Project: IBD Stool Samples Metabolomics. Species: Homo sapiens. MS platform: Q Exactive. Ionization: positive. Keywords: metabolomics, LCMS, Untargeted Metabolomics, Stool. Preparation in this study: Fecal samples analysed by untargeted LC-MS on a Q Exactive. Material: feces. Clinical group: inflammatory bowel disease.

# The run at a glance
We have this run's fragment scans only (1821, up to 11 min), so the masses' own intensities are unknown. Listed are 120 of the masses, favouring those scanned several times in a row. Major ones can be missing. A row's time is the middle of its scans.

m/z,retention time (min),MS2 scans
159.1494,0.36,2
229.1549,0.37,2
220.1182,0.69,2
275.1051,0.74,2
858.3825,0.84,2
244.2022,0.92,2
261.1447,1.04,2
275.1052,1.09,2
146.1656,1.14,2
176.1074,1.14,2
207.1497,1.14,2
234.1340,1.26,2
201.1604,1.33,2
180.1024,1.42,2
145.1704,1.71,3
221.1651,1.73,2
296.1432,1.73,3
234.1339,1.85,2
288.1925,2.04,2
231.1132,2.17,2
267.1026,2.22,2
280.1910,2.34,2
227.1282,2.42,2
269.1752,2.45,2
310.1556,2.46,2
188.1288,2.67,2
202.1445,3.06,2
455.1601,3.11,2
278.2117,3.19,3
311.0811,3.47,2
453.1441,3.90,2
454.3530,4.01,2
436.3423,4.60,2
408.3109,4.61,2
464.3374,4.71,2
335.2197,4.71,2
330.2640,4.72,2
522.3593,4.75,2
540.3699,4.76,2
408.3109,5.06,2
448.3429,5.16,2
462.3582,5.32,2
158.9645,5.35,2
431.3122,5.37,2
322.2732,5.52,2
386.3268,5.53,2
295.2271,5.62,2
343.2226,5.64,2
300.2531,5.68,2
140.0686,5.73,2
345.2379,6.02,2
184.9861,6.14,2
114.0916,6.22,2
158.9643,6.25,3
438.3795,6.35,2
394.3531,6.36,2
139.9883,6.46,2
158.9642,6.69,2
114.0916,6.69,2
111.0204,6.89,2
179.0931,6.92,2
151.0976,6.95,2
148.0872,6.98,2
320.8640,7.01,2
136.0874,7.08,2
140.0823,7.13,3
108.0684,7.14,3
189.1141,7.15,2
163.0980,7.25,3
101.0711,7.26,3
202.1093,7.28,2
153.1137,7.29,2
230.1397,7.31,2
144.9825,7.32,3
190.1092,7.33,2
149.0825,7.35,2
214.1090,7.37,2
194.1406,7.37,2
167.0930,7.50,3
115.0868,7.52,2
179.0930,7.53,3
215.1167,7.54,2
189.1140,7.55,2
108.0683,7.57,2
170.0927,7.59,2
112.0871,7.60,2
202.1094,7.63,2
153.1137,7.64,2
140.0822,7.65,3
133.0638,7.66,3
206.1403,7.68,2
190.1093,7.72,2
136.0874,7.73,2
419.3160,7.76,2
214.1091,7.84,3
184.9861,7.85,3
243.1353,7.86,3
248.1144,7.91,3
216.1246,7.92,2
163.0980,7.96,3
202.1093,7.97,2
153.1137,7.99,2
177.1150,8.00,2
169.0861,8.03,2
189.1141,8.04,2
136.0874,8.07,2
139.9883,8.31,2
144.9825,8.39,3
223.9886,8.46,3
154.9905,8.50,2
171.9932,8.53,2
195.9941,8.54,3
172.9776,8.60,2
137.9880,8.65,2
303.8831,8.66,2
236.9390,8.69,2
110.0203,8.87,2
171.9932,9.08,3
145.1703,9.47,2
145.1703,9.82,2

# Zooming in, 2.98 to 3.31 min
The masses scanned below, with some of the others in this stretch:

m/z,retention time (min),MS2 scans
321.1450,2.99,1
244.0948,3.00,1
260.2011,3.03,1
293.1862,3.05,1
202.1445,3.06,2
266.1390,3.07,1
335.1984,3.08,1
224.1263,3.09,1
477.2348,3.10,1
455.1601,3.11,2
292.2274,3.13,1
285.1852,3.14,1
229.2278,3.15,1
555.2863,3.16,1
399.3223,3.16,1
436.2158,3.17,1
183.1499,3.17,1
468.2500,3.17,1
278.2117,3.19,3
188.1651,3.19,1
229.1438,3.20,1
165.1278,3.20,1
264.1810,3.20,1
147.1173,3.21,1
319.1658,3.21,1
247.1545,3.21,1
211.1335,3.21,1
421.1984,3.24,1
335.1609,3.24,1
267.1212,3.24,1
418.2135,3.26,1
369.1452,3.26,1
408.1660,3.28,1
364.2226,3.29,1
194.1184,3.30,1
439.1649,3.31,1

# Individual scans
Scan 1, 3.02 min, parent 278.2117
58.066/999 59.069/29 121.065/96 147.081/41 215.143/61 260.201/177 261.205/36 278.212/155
C17H27NO2, seen as [M+H]+. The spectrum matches Venlafaxine, COc1ccc(C(CN(C)C)C2(O)CCCCC2)cc1 (MSI level 2). The isomer Zenidolol (Cc1ccc(OCC(O)C(C)NC(C)C)c2c1CCC2) fits about as well. Belongs to Benzenoids > Phenol ethers.
Peak assignments:
  m/z 58.066 C3H8N+
  m/z 121.065 C8H9O+
  m/z 147.081 C10H11O+
  m/z 215.143 C15H19O+
  m/z 260.201 C17H26NO+ (H2O lost)
  m/z 278.212 C17H28NO2+ (precursor)

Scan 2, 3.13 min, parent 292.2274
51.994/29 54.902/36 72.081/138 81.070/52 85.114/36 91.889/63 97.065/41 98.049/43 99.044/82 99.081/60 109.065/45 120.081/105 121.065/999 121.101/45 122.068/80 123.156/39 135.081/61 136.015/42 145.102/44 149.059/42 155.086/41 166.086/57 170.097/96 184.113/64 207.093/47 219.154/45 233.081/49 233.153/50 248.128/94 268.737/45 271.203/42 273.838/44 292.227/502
Ion C18H30NO2+, likely [M+H]+ of C18H29NO2; structure open.
Peak assignments:
  m/z 72.081 C4H10N+
  m/z 81.070 C6H9+
  m/z 97.065 C6H9O+
  m/z 99.044 C5H7O2+
  m/z 99.081 C6H11O+
  m/z 109.065 C7H9O+
  m/z 120.081 C8H10N+
  m/z 121.065 C8H9O+
  m/z 121.101 C9H13+
  m/z 135.081 C9H11O+
  m/z 145.102 C11H13+
  m/z 149.059 C9H9O2+
  m/z 155.086 C12H11+
  m/z 166.086 C9H12NO2+
  m/z 233.153 C15H21O2+ (C3H9N lost)
  m/z 292.227 C18H30NO2+ (precursor)

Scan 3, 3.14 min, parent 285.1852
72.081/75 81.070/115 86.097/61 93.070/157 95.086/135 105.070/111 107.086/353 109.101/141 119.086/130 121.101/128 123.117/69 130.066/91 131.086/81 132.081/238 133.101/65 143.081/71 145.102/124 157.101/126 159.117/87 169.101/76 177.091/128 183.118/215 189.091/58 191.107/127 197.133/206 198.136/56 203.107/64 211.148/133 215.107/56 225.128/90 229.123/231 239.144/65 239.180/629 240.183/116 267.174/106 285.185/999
The ion is C19H25O2+.
Peak assignments:
  m/z 81.070 C6H9+
  m/z 93.070 C7H9+
  m/z 95.086 C7H11+
  m/z 105.070 C8H9+
  m/z 107.086 C8H11+
  m/z 109.101 C8H13+
  m/z 119.086 C9H11+
  m/z 121.101 C9H13+
  m/z 123.117 C9H15+
  m/z 131.086 C10H11+
  m/z 133.101 C10H13+
  m/z 145.102 C11H13+
  m/z 157.101 C12H13+
  m/z 159.117 C12H15+
  m/z 169.101 C13H13+
  m/z 177.091 C11H13O2+
  m/z 183.118 C14H15+
  m/z 189.091 C12H13O2+ (C7H12 lost)
  m/z 191.107 C12H15O2+ (C7H10 lost)
  m/z 197.133 C15H17+ (C4H8O2 lost)
  m/z 203.107 C13H15O2+ (C6H10 lost)
  m/z 211.148 C16H19+ (C3H6O2 lost)
  m/z 215.107 C14H15O2+ (C5H10 lost)
  m/z 225.128 C16H17O+ (C3H8O lost)
  m/z 229.123 C15H17O2+ (C4H8 lost)
  m/z 239.144 C17H19O+ (C2H6O lost)
  m/z 239.180 C18H23+ (CH2O2 lost)
  m/z 267.174 C19H23O+ (H2O lost)
  m/z 285.185 C19H25O2+ (precursor)

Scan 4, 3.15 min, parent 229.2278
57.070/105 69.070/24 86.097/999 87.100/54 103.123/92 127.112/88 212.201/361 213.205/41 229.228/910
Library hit: CCCCCCCC(=O)NCCCCCN; C13H28N2O; [M+H]+.
Peak assignments:
  m/z 57.070 C4H9+ (piece *CCCC)
  m/z 69.070 C5H9+
  m/z 86.097 C5H12N+ (piece *CCCCCN)
  m/z 103.123 C5H15N2+ (piece *NCCCCCN)
  m/z 127.112 C8H15O+ (piece *C(=O)CCCCCCC)
  m/z 212.201 C13H26NO+ (NH3 lost)
  m/z 229.228 C13H29N2O+ (precursor)

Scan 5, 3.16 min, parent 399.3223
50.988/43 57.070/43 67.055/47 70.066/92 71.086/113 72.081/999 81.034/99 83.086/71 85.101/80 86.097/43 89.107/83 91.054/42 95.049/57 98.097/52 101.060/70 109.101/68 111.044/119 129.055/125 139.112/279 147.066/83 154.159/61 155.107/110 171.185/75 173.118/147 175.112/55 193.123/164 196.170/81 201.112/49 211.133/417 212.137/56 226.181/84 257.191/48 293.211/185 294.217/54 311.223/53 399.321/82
Ion C22H43N2O4+, likely [M+H]+ of C22H42N2O4; structure open. This scan alone may not settle the call.
Peak assignments:
  m/z 57.070 C4H9+
  m/z 67.055 C5H7+
  m/z 70.066 C4H8N+
  m/z 71.086 C5H11+
  m/z 72.081 C4H10N+
  m/z 81.034 C5H5O+
  m/z 83.086 C6H11+
  m/z 85.101 C6H13+
  m/z 86.097 C5H12N+
  m/z 89.107 C4H13N2+
  m/z 91.054 C7H7+
  m/z 95.049 C6H7O+
  m/z 98.097 C6H12N+
  m/z 101.060 C5H9O2+
  m/z 109.101 C8H13+
  m/z 111.044 C6H7O2+
  m/z 129.055 C6H9O3+
  m/z 139.112 C9H15O+
  m/z 147.066 C6H11O4+
  m/z 154.159 C10H20N+
  m/z 155.107 C9H15O2+
  m/z 171.185 C10H23N2+
  m/z 173.118 C9H17O3+
  m/z 175.112 C12H15O+
  m/z 193.123 C12H17O2+
  m/z 196.170 C12H22NO+
  m/z 201.112 C10H17O4+
  m/z 211.133 C12H19O3+
  m/z 226.181 C13H24NO2+
  m/z 311.223 C18H31O4+ (C4H12N2 lost)
  m/z 399.321 C22H43N2O4+ (precursor)

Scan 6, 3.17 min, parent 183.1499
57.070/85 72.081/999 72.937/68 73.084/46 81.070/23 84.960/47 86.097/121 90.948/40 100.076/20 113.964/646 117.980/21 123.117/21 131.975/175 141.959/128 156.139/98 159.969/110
Ion C10H19N2O+, likely [M+H]+ of C10H18N2O; structure open.
Peak assignments:
  m/z 57.070 C4H9+
  m/z 72.081 C4H10N+
  m/z 86.097 C5H12N+ (C5H7NO lost)
  m/z 156.139 C9H18NO+ (HCN lost)

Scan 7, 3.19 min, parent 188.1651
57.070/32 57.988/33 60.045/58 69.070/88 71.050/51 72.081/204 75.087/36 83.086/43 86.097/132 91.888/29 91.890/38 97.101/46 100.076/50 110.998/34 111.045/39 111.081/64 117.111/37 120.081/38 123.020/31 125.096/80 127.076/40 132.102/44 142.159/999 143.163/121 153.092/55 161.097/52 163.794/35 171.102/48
Ion C10H22NO2+, likely [M+H]+ of C10H21NO2; structure open. Class: Carboxylic acids and derivatives.
Peak assignments:
  m/z 60.045 C2H6NO+
  m/z 69.070 C5H9+
  m/z 71.050 C4H7O+
  m/z 72.081 C4H10N+
  m/z 83.086 C6H11+
  m/z 86.097 C5H12N+
  m/z 97.101 C7H13+ (C3H9NO2 lost)
  m/z 100.076 C5H10NO+ (C5H12O lost)
  m/z 111.081 C7H11O+
  m/z 125.096 C8H13O+
  m/z 132.102 C6H14NO2+ (C4H8 lost)
  m/z 142.159 C9H20N+ (CH2O2 lost)

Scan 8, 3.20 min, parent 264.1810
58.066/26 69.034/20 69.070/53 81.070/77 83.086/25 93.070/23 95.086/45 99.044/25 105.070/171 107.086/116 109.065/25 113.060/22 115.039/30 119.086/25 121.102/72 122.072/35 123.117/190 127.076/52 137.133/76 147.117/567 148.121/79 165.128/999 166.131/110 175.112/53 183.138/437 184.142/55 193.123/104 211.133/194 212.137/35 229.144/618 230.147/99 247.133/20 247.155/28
Ion C12H26NO5+, likely [M+NH4]+ of C12H22O5; structure open.
Peak assignments:
  m/z 69.070 C5H9+
  m/z 81.070 C6H9+
  m/z 95.086 C7H11+
  m/z 105.070 C8H9+
  m/z 107.086 C8H11+
  m/z 121.102 C9H13+
  m/z 123.117 C9H15+
  m/z 127.076 C7H11O2+
  m/z 137.133 C10H17+
  m/z 147.117 C11H15+
  m/z 165.128 C11H17O+
  m/z 175.112 C12H15O+
  m/z 183.138 C11H19O2+
  m/z 193.123 C12H17O2+
  m/z 211.133 C12H19O3+ (2 H2O + NH3 lost)
  m/z 229.144 C12H21O4+ (H2O + NH3 lost)

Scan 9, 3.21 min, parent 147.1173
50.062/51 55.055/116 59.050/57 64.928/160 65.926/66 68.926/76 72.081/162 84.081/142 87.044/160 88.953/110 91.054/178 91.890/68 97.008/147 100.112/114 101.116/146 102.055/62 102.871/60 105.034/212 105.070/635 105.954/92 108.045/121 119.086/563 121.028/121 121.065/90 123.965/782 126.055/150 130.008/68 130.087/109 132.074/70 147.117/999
Losses from the precursor: C2H4 to 119.086, C3H6 to 105.070, C4H8 to 91.054. Fragments with one fitting formula: 119.086 C9H11+, 105.070 C8H9+, 91.054 C7H7+, 55.055 C4H7+. Commonly read as 91.054 (benzyl or tropylium), though other structures fit.

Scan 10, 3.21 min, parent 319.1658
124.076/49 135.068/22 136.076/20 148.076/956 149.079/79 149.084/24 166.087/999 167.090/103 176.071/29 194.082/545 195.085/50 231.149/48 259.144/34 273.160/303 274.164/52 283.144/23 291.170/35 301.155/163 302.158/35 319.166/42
Ion C17H23N2O4+, likely [M+H]+ of C17H22N2O4; structure open.
Peak assignments:
  m/z 124.076 C7H10NO+
  m/z 148.076 C9H10NO+
  m/z 166.087 C9H12NO2+
  m/z 194.082 C10H12NO3+
  m/z 231.149 C14H19N2O+ (C3H4O3 lost)
  m/z 273.160 C16H21N2O2+ (CH2O2 lost)
  m/z 301.155 C17H21N2O3+ (H2O lost)
  m/z 319.166 C17H23N2O4+ (precursor)

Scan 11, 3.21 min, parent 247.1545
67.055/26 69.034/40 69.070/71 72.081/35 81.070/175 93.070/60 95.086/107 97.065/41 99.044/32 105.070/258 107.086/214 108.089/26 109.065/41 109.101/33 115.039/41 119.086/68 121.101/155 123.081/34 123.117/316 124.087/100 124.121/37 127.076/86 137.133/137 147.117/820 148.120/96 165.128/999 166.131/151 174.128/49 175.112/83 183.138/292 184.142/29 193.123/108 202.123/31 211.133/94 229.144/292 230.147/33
Elutes with scan 8, and the two masses fit one molecule, C12H22O5, as [M+NH4]+ there and [M+H]+ here. That would make the ion C12H23O5+.
Peak assignments:
  m/z 69.034 C4H5O+
  m/z 69.070 C5H9+
  m/z 81.070 C6H9+
  m/z 93.070 C7H9+
  m/z 95.086 C7H11+
  m/z 97.065 C6H9O+
  m/z 105.070 C8H9+
  m/z 107.086 C8H11+
  m/z 109.065 C7H9O+
  m/z 115.039 C5H7O3+
  m/z 119.086 C9H11+
  m/z 121.101 C9H13+
  m/z 123.117 C9H15+
  m/z 127.076 C7H11O2+
  m/z 137.133 C10H17+
  m/z 147.117 C11H15+
  m/z 165.128 C11H17O+
  m/z 175.112 C12H15O+
  m/z 183.138 C11H19O2+ (CH2O2 + H2O lost)
  m/z 193.123 C12H17O2+ (3 H2O lost)
  m/z 211.133 C12H19O3+ (2 H2O lost)
  m/z 229.144 C12H21O4+ (H2O lost)

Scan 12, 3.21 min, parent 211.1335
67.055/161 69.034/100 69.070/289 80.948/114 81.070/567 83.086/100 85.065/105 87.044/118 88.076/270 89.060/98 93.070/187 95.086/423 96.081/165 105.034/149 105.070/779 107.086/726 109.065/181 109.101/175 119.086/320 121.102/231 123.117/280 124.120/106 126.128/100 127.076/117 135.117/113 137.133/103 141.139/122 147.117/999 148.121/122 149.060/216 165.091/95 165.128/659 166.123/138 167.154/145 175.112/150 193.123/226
Appears at about the same time as scan 8, and together they fit one molecule, C12H22O5, as [M+NH4]+ there and [M+H-2H2O]+ here. The ion is then C12H19O3+.
Peak assignments:
  m/z 67.055 C5H7+
  m/z 69.034 C4H5O+
  m/z 69.070 C5H9+
  m/z 81.070 C6H9+
  m/z 83.086 C6H11+
  m/z 85.065 C5H9O+
  m/z 87.044 C4H7O2+
  m/z 93.070 C7H9+
  m/z 95.086 C7H11+
  m/z 105.034 C7H5O+
  m/z 105.070 C8H9+
  m/z 107.086 C8H11+
  m/z 109.065 C7H9O+
  m/z 109.101 C8H13+
  m/z 119.086 C9H11+ (C3H8O3 lost)
  m/z 121.102 C9H13+ (C3H6O3 lost)
  m/z 123.117 C9H15+ (C3H4O3 lost)
  m/z 127.076 C7H11O2+ (C5H8O lost)
  m/z 135.117 C10H15+ (C2H4O3 lost)
  m/z 137.133 C10H17+ (C2H2O3 lost)
  m/z 147.117 C11H15+ (CH2O2 + H2O lost)
  m/z 149.060 C9H9O2+
  m/z 165.091 C10H13O2+ (C2H6O lost)
  m/z 165.128 C11H17O+ (CH2O2 lost)
  m/z 175.112 C12H15O+ (2 H2O lost)
  m/z 193.123 C12H17O2+ (H2O lost)

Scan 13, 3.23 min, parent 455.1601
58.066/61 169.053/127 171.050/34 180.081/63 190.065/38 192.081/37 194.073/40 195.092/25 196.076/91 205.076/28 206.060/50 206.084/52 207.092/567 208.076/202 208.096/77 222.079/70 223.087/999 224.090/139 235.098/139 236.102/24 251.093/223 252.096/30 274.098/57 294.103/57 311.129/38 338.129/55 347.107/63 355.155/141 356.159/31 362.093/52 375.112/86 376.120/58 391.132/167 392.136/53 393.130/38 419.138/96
Ion C22H24ClN6O3+, likely [M+H]+ of C22H23ClN6O3; structure open. Class: Azoles.
Peak assignments:
  m/z 58.066 C3H8N+
  m/z 169.053 C8H10ClN2+
  m/z 180.081 C13H10N+
  m/z 194.073 C11H13ClN+
  m/z 196.076 C13H10NO+
  m/z 206.060 C14H8NO+
  m/z 207.092 C14H11N2+
  m/z 208.076 C14H10NO+
  m/z 222.079 C11H13ClN3+
  m/z 223.087 C14H11N2O+
  m/z 235.098 C14H11N4+
  m/z 251.093 C14H11N4O+
  m/z 274.098 C17H12N3O+
  m/z 294.103 C20H12N3+
  m/z 347.107 C20H16ClN4+
  m/z 355.155 C22H19N4O+
  m/z 375.112 C20H16ClN6+
  m/z 419.138 C22H20ClN6O+ (2 H2O lost)

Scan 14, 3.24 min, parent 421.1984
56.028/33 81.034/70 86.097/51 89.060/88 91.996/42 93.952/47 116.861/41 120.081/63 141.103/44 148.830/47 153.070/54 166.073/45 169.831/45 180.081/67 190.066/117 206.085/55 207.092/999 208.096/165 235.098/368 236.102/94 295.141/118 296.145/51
Ion formula probably C22H25N6O3+.
Peak assignments:
  m/z 81.034 C5H5O+
  m/z 86.097 C5H12N+
  m/z 120.081 C8H10N+
  m/z 141.103 C7H13N2O+
  m/z 153.070 C12H9+
  m/z 166.073 C6H8N5O+
  m/z 180.081 C13H10N+
  m/z 190.066 C14H8N+
  m/z 207.092 C14H11N2+
  m/z 235.098 C14H11N4+

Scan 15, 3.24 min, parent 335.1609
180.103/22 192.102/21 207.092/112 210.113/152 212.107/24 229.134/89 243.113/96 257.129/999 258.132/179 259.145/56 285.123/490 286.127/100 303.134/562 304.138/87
Ion C17H23N2O5+, likely [M+H]+ of C17H22N2O5; structure open.
Peak assignments:
  m/z 207.092 C14H11N2+
  m/z 210.113 C11H16NO3+
  m/z 229.134 C14H17N2O+
  m/z 243.113 C14H15N2O2+ (C3H8O3 lost)
  m/z 257.129 C15H17N2O2+ (C2H6O3 lost)
  m/z 259.145 C15H19N2O2+ (C2H4O3 lost)
  m/z 285.123 C16H17N2O3+
  m/z 303.134 C16H19N2O4+ (CH4O lost)

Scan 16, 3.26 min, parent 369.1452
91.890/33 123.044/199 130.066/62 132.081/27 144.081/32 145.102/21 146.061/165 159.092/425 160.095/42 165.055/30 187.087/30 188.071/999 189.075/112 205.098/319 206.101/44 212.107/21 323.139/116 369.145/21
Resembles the [M+H]+ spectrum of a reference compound (O=C(CCc1ccccc1)NC(Cc1c[nH]c2ccccc12)C(=O)O, m/z 337.1547); the precursor differs by +O2. So [M+H]+ of C20H20N2O5. Most simply two more oxygens, position undetermined. Treat the relationship as a lead only.
Peak assignments:
  m/z 123.044 C7H7O2+
  m/z 130.066 C9H8N+
  m/z 132.081 C9H10N+
  m/z 144.081 C10H10N+
  m/z 146.061 C9H8NO+
  m/z 159.092 C10H11N2+
  m/z 165.055 C9H9O3+
  m/z 187.087 C11H11N2O+
  m/z 188.071 C11H10NO2+
  m/z 205.098 C11H13N2O2+
  m/z 323.139 C19H19N2O3+ (CH2O2 lost)
  m/z 369.145 C20H21N2O5+ (precursor)

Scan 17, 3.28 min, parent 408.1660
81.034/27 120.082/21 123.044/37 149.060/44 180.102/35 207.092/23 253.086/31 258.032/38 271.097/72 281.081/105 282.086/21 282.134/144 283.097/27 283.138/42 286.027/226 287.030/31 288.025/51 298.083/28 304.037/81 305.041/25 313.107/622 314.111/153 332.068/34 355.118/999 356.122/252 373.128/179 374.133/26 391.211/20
Ion C20H26NO8+, likely [M+NH4]+ of C20H22O8; structure open.
Structure candidates for C20H22O8 [M+NH4]+, most likely first:
  COc1cc(CCC(=O)O)cc(-c2cc(CCC(=O)O)cc(OC)c2O)c1O (0.34)
  COc1ccc(-c2c(C(=O)O)cc(OC)c(OC)c2OC)c(CCC(=O)O)c1 (0.05)
  something else (0.61)
Peak assignments:
  m/z 149.060 C9H9O2+
  m/z 271.097 C16H15O4+
  m/z 281.081 C17H13O4+
  m/z 282.134 C14H20NO5+
  m/z 313.107 C18H17O5+
  m/z 355.118 C20H19O6+ (2 H2O + NH3 lost)
  m/z 373.128 C20H21O7+ (H2O + NH3 lost)

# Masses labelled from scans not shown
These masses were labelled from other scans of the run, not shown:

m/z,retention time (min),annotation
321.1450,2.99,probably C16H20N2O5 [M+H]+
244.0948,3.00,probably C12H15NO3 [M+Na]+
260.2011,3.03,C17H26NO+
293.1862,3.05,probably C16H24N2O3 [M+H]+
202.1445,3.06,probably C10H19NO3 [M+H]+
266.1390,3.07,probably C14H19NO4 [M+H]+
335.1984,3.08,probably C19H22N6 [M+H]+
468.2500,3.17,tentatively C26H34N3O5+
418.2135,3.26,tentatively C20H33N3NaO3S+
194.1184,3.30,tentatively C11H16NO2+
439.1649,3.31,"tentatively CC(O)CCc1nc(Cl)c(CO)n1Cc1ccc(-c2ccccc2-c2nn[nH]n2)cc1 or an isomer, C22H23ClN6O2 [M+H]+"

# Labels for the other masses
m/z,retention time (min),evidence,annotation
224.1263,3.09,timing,probably [M+Na]+ of the molecule that gives 202.1445 (C10H19NO3)
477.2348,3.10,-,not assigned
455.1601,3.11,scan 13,probably C22H23ClN6O3 [M+H]+
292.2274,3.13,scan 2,probably C18H29NO2 [M+H]+
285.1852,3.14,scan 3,C19H25O2+
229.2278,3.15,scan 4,"putatively CCCCCCCC(=O)NCCCCCN, C13H28N2O [M+H]+"
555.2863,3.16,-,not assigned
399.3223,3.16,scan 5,probably C22H42N2O4 [M+H]+
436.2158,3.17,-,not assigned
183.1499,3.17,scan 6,probably C10H18N2O [M+H]+
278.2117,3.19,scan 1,"putatively Venlafaxine or an isomer, C17H27NO2 [M+H]+"
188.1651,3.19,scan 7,probably C10H21NO2 [M+H]+
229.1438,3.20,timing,probably [M+H-H2O]+ of the molecule that gives 247.1545 (C12H22O5)
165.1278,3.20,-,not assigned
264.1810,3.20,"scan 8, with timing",probably [M+NH4]+ of the molecule that gives 247.1545 (C12H22O5)
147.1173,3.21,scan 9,not assigned
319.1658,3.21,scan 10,probably C17H22N2O4 [M+H]+
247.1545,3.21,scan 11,probably C12H22O5 [M+H]+
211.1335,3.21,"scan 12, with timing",probably [M+H-2H2O]+ of the molecule that gives 247.1545 (C12H22O5)
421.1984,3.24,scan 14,tentatively C22H25N6O3+
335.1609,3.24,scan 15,probably C17H22N2O5 [M+H]+
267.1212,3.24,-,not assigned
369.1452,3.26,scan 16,probably C20H20N2O5 [M+H]+
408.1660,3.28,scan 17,probably C20H22O8 [M+NH4]+
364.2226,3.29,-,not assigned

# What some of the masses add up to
- At 3.06 min, 2 masses probably come from one molecule, C10H19NO3: 202.1445 [M+H]+ and 224.1263 [M+Na]+.
- At 3.21 min, 4 masses probably come from one molecule, C12H22O5: 247.1545 [M+H]+, 264.1810 [M+NH4]+, 229.1438 [M+H-H2O]+ and 211.1335 [M+H-2H2O]+.